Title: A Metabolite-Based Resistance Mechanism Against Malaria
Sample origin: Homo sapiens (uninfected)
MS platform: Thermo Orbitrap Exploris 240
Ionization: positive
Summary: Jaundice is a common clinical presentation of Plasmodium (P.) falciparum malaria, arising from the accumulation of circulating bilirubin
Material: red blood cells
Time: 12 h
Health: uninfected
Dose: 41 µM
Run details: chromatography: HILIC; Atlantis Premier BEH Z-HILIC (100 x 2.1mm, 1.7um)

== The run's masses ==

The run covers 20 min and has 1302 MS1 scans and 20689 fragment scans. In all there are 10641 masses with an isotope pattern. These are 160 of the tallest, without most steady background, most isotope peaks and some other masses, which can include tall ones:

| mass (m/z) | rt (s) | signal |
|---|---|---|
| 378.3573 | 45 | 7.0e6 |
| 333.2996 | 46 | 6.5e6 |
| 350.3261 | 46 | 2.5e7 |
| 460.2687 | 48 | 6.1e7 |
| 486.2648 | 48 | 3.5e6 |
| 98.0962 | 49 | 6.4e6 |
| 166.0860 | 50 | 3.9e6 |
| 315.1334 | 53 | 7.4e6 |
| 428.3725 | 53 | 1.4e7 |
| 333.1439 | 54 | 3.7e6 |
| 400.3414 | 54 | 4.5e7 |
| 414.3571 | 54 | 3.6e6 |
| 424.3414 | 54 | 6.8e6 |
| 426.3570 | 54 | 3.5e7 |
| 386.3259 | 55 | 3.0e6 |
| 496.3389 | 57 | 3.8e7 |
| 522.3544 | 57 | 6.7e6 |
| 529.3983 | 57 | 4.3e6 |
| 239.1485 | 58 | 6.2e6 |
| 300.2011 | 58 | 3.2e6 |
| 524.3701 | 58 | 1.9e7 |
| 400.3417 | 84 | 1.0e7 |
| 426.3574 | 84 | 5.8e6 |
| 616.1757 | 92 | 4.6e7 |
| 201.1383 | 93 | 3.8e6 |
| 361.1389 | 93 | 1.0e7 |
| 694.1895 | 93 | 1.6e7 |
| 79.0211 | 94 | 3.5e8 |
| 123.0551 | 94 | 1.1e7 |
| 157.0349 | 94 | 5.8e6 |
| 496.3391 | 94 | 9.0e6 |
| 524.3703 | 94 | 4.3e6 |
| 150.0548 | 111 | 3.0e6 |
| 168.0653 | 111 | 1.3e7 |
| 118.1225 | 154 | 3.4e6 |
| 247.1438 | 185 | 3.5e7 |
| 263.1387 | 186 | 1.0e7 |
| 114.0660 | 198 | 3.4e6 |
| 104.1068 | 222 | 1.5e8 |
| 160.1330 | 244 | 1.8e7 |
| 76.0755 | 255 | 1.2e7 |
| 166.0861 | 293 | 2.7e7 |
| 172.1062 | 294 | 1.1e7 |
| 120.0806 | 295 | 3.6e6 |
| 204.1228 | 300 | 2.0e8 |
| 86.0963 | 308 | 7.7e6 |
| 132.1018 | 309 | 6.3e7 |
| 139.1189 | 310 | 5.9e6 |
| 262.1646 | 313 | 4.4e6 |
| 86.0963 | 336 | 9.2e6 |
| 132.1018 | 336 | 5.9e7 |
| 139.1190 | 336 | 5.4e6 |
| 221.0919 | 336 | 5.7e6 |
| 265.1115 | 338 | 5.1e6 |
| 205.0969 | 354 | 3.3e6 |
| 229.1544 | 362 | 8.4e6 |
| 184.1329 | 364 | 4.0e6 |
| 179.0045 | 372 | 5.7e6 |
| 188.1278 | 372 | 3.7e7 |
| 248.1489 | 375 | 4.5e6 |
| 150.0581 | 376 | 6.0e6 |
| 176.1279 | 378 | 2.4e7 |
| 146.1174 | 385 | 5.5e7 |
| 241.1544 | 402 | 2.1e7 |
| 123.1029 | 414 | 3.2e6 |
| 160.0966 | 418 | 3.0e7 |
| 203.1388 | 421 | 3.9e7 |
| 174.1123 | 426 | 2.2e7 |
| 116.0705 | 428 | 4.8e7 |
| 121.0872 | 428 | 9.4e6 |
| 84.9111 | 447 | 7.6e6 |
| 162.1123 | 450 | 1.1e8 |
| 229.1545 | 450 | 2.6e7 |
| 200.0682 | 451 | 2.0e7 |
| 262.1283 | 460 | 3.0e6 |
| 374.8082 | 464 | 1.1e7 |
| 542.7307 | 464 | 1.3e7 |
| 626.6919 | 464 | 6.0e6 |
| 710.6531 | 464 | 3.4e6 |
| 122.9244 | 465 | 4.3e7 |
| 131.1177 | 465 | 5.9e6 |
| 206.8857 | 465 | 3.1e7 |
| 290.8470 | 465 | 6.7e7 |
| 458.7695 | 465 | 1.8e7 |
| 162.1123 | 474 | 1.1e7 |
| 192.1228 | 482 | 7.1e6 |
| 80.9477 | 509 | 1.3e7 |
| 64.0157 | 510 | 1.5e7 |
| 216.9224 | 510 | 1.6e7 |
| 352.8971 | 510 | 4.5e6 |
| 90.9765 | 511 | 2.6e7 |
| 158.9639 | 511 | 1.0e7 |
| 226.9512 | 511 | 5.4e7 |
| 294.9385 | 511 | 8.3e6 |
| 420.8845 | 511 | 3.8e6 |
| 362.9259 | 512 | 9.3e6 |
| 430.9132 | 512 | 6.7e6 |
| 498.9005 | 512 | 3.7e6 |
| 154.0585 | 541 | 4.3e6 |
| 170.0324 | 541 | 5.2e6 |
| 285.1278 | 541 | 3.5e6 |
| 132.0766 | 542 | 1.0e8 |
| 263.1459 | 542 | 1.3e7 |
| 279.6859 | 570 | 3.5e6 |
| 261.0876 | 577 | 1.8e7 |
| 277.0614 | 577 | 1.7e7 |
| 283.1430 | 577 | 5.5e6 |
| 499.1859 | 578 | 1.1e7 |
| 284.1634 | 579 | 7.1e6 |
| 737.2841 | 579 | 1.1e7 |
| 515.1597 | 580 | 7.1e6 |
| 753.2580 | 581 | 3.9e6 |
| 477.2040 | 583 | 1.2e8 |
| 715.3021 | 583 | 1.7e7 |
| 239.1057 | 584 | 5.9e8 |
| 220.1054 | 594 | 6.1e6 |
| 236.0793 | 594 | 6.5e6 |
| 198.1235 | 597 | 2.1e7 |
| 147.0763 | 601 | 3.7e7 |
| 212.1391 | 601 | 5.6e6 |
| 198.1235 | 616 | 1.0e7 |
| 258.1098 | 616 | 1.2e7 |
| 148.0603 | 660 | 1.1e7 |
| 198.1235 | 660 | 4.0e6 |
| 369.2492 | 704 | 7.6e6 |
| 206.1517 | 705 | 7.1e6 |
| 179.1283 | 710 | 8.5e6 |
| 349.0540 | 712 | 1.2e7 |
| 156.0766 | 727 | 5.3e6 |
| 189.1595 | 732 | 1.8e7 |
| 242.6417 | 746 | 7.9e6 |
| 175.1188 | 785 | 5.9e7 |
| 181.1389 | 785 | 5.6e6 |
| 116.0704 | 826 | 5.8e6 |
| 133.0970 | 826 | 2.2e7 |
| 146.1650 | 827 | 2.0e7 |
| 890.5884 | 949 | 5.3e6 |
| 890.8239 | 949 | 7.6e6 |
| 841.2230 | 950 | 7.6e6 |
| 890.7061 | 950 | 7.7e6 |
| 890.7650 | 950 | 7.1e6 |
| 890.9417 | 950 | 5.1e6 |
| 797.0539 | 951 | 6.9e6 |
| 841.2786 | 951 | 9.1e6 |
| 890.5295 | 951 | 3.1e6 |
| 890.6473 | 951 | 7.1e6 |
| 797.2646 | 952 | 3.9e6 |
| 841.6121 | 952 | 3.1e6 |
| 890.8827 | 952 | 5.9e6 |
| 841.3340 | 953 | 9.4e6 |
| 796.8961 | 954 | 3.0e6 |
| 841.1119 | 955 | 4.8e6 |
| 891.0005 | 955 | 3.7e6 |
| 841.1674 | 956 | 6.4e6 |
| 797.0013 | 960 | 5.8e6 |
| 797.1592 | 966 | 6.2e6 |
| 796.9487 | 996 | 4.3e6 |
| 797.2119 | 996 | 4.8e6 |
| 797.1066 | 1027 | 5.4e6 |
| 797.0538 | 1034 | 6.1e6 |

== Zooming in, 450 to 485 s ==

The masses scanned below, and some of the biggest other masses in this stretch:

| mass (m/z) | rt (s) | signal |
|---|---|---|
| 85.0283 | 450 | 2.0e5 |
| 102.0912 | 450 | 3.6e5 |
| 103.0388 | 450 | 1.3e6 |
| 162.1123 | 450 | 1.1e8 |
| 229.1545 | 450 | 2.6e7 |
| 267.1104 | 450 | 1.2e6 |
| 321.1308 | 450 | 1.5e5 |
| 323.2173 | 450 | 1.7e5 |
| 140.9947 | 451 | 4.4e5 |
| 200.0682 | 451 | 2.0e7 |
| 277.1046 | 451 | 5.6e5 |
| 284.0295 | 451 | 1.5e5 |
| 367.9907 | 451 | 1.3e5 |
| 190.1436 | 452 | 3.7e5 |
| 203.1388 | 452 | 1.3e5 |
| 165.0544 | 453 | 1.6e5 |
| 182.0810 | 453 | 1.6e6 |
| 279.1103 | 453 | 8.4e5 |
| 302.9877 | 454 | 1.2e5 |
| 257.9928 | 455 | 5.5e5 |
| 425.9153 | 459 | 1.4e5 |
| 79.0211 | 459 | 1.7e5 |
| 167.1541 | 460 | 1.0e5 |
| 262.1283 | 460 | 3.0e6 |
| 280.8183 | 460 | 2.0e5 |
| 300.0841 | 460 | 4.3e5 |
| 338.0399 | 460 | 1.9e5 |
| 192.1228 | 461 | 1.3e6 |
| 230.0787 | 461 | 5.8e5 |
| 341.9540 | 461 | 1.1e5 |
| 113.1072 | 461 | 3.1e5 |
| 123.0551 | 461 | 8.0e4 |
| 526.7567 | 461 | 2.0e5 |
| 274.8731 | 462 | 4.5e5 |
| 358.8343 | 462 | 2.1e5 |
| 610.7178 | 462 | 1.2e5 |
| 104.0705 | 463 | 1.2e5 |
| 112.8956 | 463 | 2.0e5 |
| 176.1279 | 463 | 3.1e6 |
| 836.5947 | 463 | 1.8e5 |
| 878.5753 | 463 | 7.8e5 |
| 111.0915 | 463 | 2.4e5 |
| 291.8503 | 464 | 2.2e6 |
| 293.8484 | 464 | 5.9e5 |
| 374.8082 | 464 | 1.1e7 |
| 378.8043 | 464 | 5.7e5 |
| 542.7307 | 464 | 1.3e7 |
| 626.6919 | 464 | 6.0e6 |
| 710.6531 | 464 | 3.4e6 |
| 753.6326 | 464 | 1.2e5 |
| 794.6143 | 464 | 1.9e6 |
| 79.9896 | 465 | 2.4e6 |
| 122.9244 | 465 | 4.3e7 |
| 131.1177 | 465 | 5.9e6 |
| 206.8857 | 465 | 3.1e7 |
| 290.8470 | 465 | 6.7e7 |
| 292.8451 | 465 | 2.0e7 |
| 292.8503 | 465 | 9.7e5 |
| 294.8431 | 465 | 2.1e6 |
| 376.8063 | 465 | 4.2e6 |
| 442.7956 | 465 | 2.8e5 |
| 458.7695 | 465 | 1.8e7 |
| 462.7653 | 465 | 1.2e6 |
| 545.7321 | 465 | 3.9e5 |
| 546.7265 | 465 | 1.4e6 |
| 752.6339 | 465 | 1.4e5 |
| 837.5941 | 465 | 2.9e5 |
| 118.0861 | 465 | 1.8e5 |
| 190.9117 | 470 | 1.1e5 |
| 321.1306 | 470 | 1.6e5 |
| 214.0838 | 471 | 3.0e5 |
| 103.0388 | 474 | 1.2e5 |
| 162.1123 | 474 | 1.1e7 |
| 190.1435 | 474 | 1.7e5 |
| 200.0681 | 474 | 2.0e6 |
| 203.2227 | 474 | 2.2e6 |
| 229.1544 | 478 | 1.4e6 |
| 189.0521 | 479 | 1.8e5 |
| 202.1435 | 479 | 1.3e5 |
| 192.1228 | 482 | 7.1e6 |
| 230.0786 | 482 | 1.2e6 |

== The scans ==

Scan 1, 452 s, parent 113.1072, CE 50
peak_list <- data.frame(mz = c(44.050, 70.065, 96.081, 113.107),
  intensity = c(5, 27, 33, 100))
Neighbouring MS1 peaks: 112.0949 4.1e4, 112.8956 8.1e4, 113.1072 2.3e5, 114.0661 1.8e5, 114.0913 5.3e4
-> The ion is C6H13N2+.
Annotated peaks:
- 44.050: C2H6N+
- 70.065: C4H8N+
- 96.081: C6H10N+
- 113.107: precursor
Candidates for C6H12N2 [M+H]+, with the chance of each:
- 2,4,5-trimethyl-2,3-dihydro-1H-imidazole, CC1=C(C)NC(C)N1 3%
- 5,6-dimethyl-1,2,3,6-tetrahydropyrazine, CC1=NCCNC1C 3%
- 1,2,3,6,7,8-hexahydro-1,4-diazocine, C1=NCCNCCC1 3%
- 1-[(2R)-pyrrolidin-2-yl]ethanimine, CC(=N)C1CCCN1 3%
- something else 88%

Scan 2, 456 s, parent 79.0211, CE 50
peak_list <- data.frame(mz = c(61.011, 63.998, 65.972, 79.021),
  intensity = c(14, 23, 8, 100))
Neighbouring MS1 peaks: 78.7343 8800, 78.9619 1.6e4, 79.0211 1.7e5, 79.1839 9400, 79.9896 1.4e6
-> Likely formula C2H6OS ([M+H]+, ion C2H7OS+).
Annotated peaks:
- 61.011: C2H5S+
- 79.021: precursor
Candidates for C2H6OS [M+H]+, with the chance of each:
- Dimethyl sulfoxide, C[S+](C)[O-] 10%
- 2-Mercaptoethanol, OCCS 3%
- something else 87%

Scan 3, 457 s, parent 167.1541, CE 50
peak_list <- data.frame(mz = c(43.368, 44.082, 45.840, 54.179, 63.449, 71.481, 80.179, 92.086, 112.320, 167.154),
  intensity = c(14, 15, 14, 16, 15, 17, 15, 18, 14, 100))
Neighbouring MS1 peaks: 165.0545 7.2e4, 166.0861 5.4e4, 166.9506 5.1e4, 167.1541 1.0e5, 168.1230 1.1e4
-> Tentative composition C10H19N2+. Another ion of the same compound would help confirm this. Much of the strong signal is not assigned to this ion.

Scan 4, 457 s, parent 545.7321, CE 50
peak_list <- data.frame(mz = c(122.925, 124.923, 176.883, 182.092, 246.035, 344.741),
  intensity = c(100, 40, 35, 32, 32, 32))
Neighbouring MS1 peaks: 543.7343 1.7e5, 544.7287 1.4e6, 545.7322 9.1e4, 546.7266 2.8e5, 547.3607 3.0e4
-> Reads as inorganic or metal-containing ion.

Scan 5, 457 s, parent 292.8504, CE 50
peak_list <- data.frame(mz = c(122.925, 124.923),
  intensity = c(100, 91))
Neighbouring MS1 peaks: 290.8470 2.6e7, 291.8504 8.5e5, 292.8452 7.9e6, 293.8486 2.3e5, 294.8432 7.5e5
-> Reads as inorganic or metal-containing ion. The spectrum may be mixed.

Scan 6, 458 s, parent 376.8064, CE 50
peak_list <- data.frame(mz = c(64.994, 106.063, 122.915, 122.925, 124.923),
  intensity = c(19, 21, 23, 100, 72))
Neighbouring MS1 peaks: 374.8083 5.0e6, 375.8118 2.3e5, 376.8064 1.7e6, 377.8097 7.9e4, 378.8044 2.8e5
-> Reads as inorganic or metal-containing ion.

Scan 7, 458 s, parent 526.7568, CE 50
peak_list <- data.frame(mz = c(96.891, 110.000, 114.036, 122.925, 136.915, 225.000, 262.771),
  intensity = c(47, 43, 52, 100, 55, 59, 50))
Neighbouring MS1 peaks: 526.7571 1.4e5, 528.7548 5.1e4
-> Reads as inorganic or metal-containing ion. A better scan would help confirm this.

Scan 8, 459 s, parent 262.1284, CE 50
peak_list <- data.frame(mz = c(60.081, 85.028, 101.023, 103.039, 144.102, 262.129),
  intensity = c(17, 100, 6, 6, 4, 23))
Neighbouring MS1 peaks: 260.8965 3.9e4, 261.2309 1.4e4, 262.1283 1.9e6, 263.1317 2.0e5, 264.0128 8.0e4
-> [M+H]+ of CAR 4:1;O2, C11H19NO6; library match, given at the level the spectrum supports.
Annotated peaks:
- 60.081: C3H10N+
- 85.028: C4H5O2+
- 101.023: C4H5O3+
- 103.039: C4H7O3+
- 144.102: C7H14NO2+
- 262.129: precursor

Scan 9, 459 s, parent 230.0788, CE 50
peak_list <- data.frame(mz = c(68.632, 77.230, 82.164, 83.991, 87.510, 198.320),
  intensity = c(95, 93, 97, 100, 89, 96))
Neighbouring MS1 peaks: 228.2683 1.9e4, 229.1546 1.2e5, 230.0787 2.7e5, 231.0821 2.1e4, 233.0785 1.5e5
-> The ion is C8H17KNO4+. Another ion of the same compound would help confirm this. Much of the strong signal is not assigned to this ion.

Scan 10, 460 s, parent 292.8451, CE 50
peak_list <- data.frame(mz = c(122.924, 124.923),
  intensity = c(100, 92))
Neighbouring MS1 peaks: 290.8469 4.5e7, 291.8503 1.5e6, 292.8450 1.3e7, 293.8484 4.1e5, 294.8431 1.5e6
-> Reads as inorganic or metal-containing ion.

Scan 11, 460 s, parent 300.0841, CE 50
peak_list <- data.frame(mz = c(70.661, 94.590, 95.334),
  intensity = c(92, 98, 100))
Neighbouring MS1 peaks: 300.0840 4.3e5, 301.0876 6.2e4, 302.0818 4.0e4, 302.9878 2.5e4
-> Appears at about the same time as scan 8, and the two masses fit one molecule, C11H19NO6, as [M+H]+ there and [M+K]+ here. So this ion is probably C11H19KNO6+.

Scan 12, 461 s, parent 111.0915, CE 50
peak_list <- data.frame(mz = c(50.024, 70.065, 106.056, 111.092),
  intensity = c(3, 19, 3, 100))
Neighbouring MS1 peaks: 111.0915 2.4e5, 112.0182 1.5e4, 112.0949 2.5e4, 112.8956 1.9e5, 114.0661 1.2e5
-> The ion is C6H11N2+.
Annotated peaks:
- 70.065: C4H8N+
- 111.092: precursor

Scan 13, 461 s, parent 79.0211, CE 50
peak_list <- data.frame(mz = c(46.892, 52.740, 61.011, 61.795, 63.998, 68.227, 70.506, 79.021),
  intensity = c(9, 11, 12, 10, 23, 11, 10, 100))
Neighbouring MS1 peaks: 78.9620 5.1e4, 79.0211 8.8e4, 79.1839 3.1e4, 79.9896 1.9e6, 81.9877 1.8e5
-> [M+H]+ of C2H6OS: Dimethyl sulfoxide, C[S+](C)[O-].

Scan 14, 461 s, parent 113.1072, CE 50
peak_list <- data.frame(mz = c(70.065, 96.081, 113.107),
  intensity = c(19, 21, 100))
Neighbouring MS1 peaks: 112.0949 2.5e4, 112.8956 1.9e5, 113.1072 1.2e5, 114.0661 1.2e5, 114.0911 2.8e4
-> The ion is C6H13N2+.
Annotated peaks:
- 70.065: C4H8N+
- 96.081: C6H10N+
- 113.107: precursor
Candidates for C6H12N2 [M+H]+, with the chance of each:
- 2,4,5-trimethyl-2,3-dihydro-1H-imidazole, CC1=C(C)NC(C)N1 6%
- 5,6-dimethyl-1,2,3,6-tetrahydropyrazine, CC1=NCCNC1C 6%
- 1,2,3,6,7,8-hexahydro-1,4-diazocine, C1=NCCNCCC1 6%
- 1-[(2R)-pyrrolidin-2-yl]ethanimine, CC(=N)C1CCCN1 3%
- something else 79%

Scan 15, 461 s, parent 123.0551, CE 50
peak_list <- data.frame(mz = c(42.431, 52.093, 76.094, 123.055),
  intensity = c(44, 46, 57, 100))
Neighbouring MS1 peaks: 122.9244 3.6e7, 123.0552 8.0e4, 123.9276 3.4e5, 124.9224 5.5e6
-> The ion is C6H7N2O+. A better scan would help confirm this. The spectrum may be mixed.

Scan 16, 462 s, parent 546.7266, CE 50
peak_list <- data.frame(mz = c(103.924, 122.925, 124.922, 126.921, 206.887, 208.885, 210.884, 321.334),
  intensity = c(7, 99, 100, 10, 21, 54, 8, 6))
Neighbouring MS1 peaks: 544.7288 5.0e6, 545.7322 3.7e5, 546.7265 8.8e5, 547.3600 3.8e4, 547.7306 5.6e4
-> Reads as inorganic or metal-containing ion.

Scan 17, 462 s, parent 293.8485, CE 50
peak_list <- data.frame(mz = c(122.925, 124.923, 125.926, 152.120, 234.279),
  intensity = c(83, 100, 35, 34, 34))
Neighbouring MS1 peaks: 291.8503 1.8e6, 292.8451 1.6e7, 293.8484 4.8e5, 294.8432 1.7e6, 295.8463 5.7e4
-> Reads as inorganic or metal-containing ion.

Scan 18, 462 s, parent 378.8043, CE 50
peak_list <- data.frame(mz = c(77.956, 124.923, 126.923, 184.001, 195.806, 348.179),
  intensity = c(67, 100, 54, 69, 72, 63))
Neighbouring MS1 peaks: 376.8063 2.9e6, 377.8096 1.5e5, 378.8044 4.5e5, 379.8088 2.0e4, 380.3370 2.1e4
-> Reads as inorganic or metal-containing ion.

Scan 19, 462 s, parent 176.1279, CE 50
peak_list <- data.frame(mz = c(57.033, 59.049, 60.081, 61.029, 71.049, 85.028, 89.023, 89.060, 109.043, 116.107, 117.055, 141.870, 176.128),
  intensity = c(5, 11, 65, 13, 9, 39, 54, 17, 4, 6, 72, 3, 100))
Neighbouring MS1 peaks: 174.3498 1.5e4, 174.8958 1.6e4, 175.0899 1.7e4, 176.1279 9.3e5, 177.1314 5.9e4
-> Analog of Carnitine (C[N+](C)(C)CC(O)CC(=O)[O-]); mass difference +14.0157, +CH2. So [M+H]+ of C8H17NO3. Treat the relationship as a lead only.
Annotated peaks:
- 57.033: C3H5O+
- 60.081: C3H10N+
- 61.029: C2H5O2+
- 71.049: C4H7O+
- 85.028: C4H5O2+
- 116.107: C6H14NO+
- 117.055: C5H9O3+
- 176.128: precursor

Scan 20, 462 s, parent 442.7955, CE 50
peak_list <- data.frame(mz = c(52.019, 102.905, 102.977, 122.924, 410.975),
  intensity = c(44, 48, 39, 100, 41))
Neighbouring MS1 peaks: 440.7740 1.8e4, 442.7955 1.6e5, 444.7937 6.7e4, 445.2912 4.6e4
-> Reads as inorganic or metal-containing ion.

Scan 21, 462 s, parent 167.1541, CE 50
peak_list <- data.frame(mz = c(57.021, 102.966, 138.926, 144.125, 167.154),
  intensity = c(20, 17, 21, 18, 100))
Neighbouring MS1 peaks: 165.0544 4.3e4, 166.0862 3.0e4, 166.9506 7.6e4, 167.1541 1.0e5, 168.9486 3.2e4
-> Tentative composition C10H19N2+.

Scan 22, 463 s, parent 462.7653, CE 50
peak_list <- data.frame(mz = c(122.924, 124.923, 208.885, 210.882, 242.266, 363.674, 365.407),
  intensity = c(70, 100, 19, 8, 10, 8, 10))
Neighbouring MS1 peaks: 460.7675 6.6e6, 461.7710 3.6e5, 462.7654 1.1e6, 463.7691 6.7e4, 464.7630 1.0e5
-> Reads as inorganic or metal-containing ion.

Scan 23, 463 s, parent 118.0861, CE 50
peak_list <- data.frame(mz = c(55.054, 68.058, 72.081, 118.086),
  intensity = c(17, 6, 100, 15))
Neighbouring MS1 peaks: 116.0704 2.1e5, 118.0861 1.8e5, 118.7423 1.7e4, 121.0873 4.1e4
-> The ion is C5H12NO2+. Class: Carboxylic acids and derivatives.
Annotated peaks:
- 55.054: C4H7+
- 72.081: C4H10N+
- 118.086: precursor

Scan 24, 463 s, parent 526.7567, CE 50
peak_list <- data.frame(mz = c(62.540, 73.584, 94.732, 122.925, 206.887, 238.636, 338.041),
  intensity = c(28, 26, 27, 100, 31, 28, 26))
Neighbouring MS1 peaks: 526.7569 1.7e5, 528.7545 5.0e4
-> Reads as inorganic or metal-containing ion. A better scan would help confirm this.

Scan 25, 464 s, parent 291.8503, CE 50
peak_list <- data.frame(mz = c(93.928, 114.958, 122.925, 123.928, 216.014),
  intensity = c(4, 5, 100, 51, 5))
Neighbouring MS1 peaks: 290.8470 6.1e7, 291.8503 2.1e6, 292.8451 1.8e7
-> Reads as inorganic or metal-containing ion.

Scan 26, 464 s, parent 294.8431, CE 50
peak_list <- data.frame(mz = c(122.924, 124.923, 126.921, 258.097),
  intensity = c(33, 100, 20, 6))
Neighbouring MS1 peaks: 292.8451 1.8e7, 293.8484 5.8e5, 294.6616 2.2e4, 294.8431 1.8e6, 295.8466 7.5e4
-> Reads as inorganic or metal-containing ion.

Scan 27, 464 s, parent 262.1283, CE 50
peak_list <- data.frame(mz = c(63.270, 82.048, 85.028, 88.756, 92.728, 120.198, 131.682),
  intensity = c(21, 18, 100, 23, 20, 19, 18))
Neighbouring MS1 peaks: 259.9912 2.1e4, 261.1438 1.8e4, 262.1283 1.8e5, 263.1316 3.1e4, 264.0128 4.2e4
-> The ion is C11H20NO6+. A better scan would help confirm this. Much of the strong signal is not assigned to this ion.

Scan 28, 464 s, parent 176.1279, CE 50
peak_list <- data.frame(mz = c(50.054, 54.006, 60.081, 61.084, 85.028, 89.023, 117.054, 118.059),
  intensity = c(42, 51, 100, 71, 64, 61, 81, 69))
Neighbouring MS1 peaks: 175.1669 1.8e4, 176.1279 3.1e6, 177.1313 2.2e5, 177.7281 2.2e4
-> The ion is C8H18NO3+.
Annotated peaks:
- 60.081: C3H10N+
- 85.028: C4H5O2+
- 89.023: C3H5O3+
- 117.054: C5H9O3+
Candidates for C8H18NO3 [M]+, with the chance of each:
- COC(=O)C(O)CC[N+](C)(C)C (in silico) 10%
- [(2R)-2-hydroxy-4-methoxy-4-oxobutyl]-trimethylazanium, COC(=O)CC(O)C[N+](C)(C)C 5%
- something else 85%

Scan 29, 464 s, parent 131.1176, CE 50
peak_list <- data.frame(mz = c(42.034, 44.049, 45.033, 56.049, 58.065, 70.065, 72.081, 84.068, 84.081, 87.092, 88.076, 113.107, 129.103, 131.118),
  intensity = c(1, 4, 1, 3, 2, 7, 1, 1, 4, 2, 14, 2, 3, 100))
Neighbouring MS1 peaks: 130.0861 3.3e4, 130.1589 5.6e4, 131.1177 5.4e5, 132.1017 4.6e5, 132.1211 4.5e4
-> C6H14N2O, seen as [M+H]+. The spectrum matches 1-Piperazineethanol, OCCN1CCNCC1 (MSI level 2).
Annotated peaks:
- 42.034: C2H4N+
- 44.049: C2H6N+
- 45.033: C2H5O+
- 56.049: C3H6N+
- 58.065: C3H8N+
- 70.065: C4H8N+
- 72.081: C4H10N+
- 84.081: C5H10N+
- 87.092: C4H11N2+
- 88.076: C4H10NO+
- 113.107: C6H13N2+
- 131.118: precursor

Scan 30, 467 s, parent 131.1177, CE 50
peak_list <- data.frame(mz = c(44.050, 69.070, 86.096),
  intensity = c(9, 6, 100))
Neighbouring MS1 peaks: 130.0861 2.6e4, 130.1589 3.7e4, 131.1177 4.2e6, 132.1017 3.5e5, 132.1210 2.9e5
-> Likely formula C6H14N2O ([M+H]+, ion C6H15N2O+). Class: Carboxylic acids and derivatives.
Annotated peaks:
- 44.050: C2H6N+
- 69.070: C5H9+
- 86.096: C5H12N+
Candidates for C6H14N2O [M+H]+, with the chance of each:
- isoleucinamide, CCC(C)C(N)C(N)=O 13%
- CC(C)CC(N)C(N)=O 11%
- something else 76%

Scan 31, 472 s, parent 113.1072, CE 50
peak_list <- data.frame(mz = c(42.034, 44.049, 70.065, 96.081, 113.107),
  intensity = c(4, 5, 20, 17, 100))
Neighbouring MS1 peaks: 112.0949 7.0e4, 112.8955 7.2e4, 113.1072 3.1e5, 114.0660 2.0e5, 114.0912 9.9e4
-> The ion is C6H13N2+.
Annotated peaks:
- 42.034: C2H4N+
- 44.049: C2H6N+
- 70.065: C4H8N+
- 96.081: C6H10N+
- 113.107: precursor
Candidates for C6H12N2 [M+H]+, with the chance of each:
- 2,4,5-trimethyl-2,3-dihydro-1H-imidazole, CC1=C(C)NC(C)N1 3%
- 5,6-dimethyl-1,2,3,6-tetrahydropyrazine, CC1=NCCNC1C 3%
- 1,2,3,6,7,8-hexahydro-1,4-diazocine, C1=NCCNCCC1 3%
- 1-[(2R)-pyrrolidin-2-yl]ethanimine, CC(=N)C1CCCN1 3%
- something else 88%

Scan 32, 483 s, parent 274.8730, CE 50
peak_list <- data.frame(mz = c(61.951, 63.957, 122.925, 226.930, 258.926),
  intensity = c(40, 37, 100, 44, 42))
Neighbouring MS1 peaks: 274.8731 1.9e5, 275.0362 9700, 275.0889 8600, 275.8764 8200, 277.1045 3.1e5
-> Reads as inorganic or metal-containing ion.

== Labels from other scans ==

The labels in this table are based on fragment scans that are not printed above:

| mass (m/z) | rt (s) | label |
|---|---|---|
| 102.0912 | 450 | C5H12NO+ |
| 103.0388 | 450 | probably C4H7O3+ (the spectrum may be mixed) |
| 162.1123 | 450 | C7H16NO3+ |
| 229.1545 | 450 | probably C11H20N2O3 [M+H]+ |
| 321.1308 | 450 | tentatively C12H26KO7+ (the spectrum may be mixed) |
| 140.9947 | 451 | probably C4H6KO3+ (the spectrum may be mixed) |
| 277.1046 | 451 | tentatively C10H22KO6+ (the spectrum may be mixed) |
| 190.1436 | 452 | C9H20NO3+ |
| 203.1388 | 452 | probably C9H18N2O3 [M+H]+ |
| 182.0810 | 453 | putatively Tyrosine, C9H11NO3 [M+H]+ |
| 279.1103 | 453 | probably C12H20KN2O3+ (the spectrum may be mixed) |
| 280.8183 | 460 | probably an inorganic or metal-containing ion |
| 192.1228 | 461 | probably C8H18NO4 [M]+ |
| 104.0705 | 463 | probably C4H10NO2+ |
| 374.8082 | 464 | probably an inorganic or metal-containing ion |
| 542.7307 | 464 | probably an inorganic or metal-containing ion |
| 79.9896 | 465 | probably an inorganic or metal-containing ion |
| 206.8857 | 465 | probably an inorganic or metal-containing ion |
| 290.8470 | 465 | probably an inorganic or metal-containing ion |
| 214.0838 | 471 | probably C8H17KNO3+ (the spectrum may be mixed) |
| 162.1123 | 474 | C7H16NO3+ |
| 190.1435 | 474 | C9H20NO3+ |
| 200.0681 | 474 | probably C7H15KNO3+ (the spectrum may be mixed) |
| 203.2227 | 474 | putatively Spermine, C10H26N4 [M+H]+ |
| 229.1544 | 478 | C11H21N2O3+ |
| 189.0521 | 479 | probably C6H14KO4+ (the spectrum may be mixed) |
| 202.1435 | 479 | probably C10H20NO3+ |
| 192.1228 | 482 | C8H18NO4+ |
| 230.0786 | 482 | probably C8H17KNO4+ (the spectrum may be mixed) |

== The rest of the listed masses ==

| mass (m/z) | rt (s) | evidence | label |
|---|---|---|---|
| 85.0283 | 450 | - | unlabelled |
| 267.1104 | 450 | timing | probably [M+K]+ of the molecule that gives 229.1545 (C11H20N2O3) |
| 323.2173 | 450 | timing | probably [2M+H]+ of the molecule that gives 162.1123 (C7H15NO3) |
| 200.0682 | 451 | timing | probably [M+K]+ of the molecule that gives 162.1123 (C7H15NO3) |
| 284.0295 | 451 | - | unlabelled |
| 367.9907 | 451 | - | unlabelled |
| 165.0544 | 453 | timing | probably [M+H-NH3]+ of the molecule that gives 182.0810 (putatively Tyrosine) |
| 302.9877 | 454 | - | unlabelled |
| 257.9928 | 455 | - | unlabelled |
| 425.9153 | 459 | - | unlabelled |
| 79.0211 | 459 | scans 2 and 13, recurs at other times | likely Dimethyl sulfoxide, C2H6OS [M+H]+, usually a lab contaminant (perhaps background, or a peak's tail) |
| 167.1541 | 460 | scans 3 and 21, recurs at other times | tentatively C10H19N2+ (the spectrum may be mixed) (perhaps background, or a peak's tail) |
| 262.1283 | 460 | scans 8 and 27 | putatively CAR 4:1;O2, C11H19NO6 [M+H]+ |
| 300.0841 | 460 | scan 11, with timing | probably [M+K]+ of the molecule that gives 262.1283 (putatively CAR 4:1;O2) |
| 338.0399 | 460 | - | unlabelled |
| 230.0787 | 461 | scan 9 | probably C8H17KNO4+ (the spectrum may be mixed) |
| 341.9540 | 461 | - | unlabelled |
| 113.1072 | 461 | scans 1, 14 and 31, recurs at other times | C6H13N2+ (perhaps background, or a peak's tail) |
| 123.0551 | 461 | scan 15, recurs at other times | probably C6H7N2O+ (the spectrum may be mixed) (perhaps background, or a peak's tail) |
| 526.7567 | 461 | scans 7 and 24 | probably an inorganic or metal-containing ion |
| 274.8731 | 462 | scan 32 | probably an inorganic or metal-containing ion |
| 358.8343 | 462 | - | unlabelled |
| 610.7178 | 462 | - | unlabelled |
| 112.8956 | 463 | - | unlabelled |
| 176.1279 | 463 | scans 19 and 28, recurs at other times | probably C8H17NO3 [M+H]+ (perhaps background, or a peak's tail) |
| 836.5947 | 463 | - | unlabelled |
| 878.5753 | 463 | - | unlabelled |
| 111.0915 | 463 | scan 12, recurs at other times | C6H11N2+ (perhaps background, or a peak's tail) |
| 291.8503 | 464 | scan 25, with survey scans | probably an isotope peak of 290.8470 |
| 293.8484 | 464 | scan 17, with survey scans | probably an isotope peak of 290.8470 |
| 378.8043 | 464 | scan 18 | probably an inorganic or metal-containing ion |
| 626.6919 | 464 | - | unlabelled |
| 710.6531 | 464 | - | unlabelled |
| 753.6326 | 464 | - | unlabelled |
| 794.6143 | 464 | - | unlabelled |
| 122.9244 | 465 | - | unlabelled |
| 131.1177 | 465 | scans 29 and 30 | putatively 1-Piperazineethanol, C6H14N2O [M+H]+, usually a lab contaminant |
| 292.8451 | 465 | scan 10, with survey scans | probably an isotope peak of 290.8470 |
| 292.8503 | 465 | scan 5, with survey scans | probably an isotope peak of 290.8470 |
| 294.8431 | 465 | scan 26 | probably an inorganic or metal-containing ion |
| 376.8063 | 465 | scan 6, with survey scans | probably an isotope peak of 374.8082 |
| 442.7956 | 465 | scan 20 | probably an inorganic or metal-containing ion |
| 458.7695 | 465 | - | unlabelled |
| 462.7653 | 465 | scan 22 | probably an inorganic or metal-containing ion |
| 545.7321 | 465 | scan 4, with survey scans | probably an isotope peak of 542.7307 |
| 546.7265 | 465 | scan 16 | probably an inorganic or metal-containing ion |
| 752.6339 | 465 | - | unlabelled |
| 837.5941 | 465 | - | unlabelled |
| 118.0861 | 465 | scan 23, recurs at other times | C5H12NO2+ (perhaps background, or a peak's tail) |
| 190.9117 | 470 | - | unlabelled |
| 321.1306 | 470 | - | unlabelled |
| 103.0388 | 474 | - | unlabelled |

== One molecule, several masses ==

- At 450 s, 2 masses probably come from one molecule, C11H20N2O3: 229.1545 [M+H]+ and 267.1104 [M+K]+.
- At 450 s, 3 masses probably come from one molecule, C7H15NO3: 162.1123 [M+H]+, 200.0682 [M+K]+ and 323.2173 [2M+H]+.
- At 453 s, 2 masses probably come from one molecule, putatively Tyrosine (C9H11NO3): 182.0810 [M+H]+ and 165.0544 [M+H-NH3]+.
- At 460 s, 2 masses probably come from one molecule, putatively CAR 4:1;O2 (C11H19NO6): 262.1283 [M+H]+ and 300.0841 [M+K]+.